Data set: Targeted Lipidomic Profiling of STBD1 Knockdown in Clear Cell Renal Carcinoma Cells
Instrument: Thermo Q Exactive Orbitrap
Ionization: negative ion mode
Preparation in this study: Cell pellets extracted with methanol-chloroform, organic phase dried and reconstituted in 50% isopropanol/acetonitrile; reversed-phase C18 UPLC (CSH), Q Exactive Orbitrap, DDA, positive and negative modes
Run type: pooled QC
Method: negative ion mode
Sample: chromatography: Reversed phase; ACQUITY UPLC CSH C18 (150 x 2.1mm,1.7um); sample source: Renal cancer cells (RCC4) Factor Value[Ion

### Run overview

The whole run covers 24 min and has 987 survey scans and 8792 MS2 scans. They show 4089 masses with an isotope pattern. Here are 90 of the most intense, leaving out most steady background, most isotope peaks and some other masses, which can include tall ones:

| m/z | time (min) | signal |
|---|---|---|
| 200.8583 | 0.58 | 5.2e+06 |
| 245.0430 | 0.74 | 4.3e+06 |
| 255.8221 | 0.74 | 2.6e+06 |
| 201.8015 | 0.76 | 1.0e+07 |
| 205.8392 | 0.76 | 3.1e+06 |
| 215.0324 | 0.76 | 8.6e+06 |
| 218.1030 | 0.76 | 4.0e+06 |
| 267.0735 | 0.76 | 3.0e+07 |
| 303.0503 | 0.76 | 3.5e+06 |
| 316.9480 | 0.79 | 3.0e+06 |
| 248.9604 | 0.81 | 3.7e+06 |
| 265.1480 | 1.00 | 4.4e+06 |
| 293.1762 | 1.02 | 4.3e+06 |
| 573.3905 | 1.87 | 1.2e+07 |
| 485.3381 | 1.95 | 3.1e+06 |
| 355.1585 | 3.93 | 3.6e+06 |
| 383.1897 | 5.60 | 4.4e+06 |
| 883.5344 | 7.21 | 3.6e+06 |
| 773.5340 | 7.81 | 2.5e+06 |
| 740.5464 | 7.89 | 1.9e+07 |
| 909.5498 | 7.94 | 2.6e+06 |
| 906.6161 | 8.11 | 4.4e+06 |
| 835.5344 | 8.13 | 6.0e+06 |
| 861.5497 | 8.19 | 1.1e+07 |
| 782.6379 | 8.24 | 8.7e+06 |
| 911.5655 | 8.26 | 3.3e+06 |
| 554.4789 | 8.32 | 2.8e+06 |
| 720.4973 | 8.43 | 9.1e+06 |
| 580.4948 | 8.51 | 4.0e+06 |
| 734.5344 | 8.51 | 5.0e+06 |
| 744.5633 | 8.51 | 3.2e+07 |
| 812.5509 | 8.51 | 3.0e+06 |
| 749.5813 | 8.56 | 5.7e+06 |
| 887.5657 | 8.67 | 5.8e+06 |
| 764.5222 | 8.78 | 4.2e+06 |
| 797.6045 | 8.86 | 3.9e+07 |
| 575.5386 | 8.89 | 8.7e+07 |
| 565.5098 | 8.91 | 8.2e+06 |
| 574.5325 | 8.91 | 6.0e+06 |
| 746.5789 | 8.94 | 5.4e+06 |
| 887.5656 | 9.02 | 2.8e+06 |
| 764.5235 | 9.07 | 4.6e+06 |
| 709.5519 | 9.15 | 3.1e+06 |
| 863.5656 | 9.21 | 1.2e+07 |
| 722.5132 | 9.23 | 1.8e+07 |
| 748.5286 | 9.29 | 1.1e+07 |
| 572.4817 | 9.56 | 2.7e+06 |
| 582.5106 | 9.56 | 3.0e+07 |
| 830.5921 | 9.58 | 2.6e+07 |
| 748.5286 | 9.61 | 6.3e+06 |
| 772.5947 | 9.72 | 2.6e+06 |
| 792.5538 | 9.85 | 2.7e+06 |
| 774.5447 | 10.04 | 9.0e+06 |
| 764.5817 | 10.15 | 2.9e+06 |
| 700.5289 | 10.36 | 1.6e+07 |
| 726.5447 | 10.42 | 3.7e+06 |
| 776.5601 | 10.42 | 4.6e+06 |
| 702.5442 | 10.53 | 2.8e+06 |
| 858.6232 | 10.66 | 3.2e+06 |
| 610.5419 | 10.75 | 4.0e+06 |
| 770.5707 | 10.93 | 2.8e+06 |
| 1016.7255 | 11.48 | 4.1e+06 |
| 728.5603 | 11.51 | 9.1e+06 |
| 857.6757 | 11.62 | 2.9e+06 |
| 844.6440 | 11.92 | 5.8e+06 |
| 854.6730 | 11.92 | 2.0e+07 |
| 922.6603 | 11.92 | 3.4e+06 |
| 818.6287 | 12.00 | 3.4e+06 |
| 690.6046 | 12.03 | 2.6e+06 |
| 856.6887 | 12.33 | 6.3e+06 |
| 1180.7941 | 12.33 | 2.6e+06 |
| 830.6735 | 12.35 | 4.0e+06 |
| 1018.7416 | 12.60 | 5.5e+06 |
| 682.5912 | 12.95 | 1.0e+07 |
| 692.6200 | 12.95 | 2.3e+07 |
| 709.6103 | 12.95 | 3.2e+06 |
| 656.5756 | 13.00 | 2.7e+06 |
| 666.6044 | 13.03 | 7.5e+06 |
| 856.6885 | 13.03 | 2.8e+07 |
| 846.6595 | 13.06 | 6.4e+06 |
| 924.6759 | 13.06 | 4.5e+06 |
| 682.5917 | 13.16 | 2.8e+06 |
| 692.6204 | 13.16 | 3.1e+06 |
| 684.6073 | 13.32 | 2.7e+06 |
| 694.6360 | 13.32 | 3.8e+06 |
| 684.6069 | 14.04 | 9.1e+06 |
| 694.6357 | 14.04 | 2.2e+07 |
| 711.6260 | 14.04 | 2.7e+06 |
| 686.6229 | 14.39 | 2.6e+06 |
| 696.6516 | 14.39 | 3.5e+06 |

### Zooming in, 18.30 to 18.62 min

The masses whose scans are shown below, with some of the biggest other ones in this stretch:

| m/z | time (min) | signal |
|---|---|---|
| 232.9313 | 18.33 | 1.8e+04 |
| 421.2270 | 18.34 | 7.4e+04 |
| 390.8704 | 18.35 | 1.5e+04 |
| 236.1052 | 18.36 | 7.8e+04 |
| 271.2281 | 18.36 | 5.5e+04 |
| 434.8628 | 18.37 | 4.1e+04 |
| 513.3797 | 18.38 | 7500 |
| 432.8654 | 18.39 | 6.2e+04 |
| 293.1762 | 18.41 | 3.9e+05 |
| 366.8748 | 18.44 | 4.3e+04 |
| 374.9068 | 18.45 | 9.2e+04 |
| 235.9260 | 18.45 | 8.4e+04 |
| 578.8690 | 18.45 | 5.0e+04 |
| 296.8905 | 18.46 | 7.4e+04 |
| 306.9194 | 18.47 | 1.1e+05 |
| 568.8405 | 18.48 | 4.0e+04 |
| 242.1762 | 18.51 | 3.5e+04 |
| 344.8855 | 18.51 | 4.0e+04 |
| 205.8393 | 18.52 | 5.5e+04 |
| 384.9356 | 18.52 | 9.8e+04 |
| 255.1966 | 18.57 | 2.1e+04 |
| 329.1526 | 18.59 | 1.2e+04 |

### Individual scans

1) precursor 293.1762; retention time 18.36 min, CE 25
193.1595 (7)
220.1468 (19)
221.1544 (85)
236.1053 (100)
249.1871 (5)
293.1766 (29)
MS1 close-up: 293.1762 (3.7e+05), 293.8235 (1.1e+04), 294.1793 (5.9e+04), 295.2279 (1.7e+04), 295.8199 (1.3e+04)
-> Ion formula C17H25O4-; adduct and structure open.
Fragment ions:
293.1766 C17H25O4- precursor
236.1053 C13H16O4-•
221.1544 C14H21O2-
220.1468 C14H20O2-•
193.1595 C13H21O-

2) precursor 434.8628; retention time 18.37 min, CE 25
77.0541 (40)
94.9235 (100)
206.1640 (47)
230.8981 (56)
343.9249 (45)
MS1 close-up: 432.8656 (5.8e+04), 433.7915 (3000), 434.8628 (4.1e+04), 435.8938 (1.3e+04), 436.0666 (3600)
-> Reads as inorganic or metal-containing ion.

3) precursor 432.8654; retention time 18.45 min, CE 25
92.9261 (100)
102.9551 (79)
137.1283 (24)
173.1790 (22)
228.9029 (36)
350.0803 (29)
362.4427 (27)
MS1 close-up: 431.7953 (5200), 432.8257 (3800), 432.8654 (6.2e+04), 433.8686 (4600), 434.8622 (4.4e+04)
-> Reads as inorganic or metal-containing ion. This scan alone may not settle the call.

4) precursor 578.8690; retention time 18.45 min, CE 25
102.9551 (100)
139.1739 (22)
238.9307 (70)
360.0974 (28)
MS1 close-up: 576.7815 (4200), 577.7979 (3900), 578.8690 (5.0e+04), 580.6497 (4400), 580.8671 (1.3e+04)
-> Reads as inorganic or metal-containing ion.

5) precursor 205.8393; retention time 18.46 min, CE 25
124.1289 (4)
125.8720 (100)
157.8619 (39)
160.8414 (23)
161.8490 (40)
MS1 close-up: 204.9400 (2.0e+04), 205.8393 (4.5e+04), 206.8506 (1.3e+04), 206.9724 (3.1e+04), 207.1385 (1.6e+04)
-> Reads as inorganic or metal-containing ion.

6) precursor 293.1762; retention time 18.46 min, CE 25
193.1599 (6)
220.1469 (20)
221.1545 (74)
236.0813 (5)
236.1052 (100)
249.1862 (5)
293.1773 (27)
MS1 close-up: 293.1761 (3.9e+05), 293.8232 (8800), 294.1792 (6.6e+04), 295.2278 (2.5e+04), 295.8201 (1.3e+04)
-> Ion formula C17H25O4-; adduct and structure open.
Fragment ions:
293.1773 C17H25O4- precursor
249.1862 C16H25O2-
236.1052 C13H16O4-•
221.1545 C14H21O2-
220.1469 C14H20O2-•
193.1599 C13H21O-

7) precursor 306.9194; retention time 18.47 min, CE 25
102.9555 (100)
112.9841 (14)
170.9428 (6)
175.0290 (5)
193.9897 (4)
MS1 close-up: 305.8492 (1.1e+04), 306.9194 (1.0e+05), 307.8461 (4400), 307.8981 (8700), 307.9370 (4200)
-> Reads as inorganic or metal-containing ion.

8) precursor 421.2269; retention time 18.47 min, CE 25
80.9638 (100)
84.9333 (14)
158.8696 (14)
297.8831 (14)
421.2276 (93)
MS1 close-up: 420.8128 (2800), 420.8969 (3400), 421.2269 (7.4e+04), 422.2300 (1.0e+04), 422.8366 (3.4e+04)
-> Ion formula probably C20H37O7S-.

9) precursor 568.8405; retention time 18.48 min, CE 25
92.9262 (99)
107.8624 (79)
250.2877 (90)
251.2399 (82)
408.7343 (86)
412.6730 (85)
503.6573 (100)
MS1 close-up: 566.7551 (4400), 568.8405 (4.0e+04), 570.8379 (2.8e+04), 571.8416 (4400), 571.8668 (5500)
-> Reads as inorganic or metal-containing ion.

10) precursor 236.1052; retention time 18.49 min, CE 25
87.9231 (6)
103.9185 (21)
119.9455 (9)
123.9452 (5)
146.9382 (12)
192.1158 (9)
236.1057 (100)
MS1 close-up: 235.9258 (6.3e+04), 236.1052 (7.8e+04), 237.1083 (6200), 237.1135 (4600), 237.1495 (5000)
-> Reads as inorganic or metal-containing ion.

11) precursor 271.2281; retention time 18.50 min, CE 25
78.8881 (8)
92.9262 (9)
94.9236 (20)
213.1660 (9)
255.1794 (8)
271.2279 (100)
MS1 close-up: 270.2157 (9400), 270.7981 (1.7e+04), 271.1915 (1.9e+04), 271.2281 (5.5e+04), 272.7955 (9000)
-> Ion formula probably C16H31O3-.

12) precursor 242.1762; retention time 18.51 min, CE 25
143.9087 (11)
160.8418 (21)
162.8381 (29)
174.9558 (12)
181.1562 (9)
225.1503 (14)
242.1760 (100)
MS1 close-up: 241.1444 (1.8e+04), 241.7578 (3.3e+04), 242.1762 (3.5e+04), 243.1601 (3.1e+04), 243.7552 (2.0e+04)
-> Ion formula probably C13H24NO3-. The spectrum may be mixed.

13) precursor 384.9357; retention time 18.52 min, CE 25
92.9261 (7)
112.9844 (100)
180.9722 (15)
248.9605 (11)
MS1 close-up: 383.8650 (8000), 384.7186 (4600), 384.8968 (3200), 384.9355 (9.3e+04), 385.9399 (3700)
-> Reads as salt cluster ion (C6O6F9Na2-).

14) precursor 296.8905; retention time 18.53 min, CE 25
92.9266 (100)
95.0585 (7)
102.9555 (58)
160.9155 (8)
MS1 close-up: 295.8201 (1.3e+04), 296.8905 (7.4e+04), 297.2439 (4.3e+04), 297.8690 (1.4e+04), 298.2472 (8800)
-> Reads as salt cluster ion (C3H3O6Cl2Na4-). This scan alone may not settle the call.

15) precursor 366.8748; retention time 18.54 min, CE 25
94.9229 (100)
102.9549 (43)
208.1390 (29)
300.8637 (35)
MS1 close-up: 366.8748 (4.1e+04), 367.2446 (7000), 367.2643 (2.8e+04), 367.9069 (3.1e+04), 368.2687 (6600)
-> Reads as inorganic or metal-containing ion. The spectrum may be mixed.

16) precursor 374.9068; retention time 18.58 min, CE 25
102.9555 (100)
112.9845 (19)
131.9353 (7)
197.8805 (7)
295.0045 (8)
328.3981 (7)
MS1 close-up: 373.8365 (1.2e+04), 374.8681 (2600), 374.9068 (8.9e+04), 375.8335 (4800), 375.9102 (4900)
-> Reads as inorganic or metal-containing ion.

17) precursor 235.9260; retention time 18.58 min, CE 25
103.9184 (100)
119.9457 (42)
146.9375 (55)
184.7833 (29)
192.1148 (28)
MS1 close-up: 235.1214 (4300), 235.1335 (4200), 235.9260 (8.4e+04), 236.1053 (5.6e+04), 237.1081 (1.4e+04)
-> Reads as inorganic or metal-containing ion.

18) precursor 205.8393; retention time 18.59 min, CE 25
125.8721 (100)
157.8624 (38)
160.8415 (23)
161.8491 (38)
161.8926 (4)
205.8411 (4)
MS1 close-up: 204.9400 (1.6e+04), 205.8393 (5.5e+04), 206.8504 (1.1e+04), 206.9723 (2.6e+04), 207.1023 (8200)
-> Reads as inorganic or metal-containing ion.

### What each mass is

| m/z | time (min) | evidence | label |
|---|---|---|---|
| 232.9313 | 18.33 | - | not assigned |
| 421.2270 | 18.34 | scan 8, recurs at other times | tentatively C20H37O7S- (perhaps background, or a peak's tail) |
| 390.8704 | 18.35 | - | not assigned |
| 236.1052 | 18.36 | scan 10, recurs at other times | probably an inorganic or metal-containing ion (perhaps background, or a peak's tail) |
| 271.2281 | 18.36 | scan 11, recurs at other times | tentatively C16H31O3- (perhaps background, or a peak's tail) |
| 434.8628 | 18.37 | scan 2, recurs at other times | probably an inorganic or metal-containing ion (perhaps background, or a peak's tail) |
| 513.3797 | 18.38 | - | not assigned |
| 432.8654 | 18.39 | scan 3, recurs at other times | probably an inorganic or metal-containing ion (perhaps background, or a peak's tail) |
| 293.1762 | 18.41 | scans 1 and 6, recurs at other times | C17H25O4- (perhaps background, or a peak's tail) |
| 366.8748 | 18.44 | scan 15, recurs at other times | probably an inorganic or metal-containing ion (perhaps background, or a peak's tail) |
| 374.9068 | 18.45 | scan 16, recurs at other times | probably an inorganic or metal-containing ion (perhaps background, or a peak's tail) |
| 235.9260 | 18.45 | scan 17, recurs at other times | probably an inorganic or metal-containing ion (perhaps background, or a peak's tail) |
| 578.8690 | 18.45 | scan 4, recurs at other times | probably an inorganic or metal-containing ion (perhaps background, or a peak's tail) |
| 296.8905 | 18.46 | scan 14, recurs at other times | probably a salt cluster ion (perhaps background, or a peak's tail) |
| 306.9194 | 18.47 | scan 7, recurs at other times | probably an inorganic or metal-containing ion (perhaps background, or a peak's tail) |
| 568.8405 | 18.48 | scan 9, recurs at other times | probably an inorganic or metal-containing ion (perhaps background, or a peak's tail) |
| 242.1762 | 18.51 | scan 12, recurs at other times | tentatively C13H24NO3- (the spectrum may be mixed) (perhaps background, or a peak's tail) |
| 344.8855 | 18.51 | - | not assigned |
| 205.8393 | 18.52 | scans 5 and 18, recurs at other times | probably an inorganic or metal-containing ion (perhaps background, or a peak's tail) |
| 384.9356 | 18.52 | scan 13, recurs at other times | probably a salt cluster ion (perhaps background, or a peak's tail) |
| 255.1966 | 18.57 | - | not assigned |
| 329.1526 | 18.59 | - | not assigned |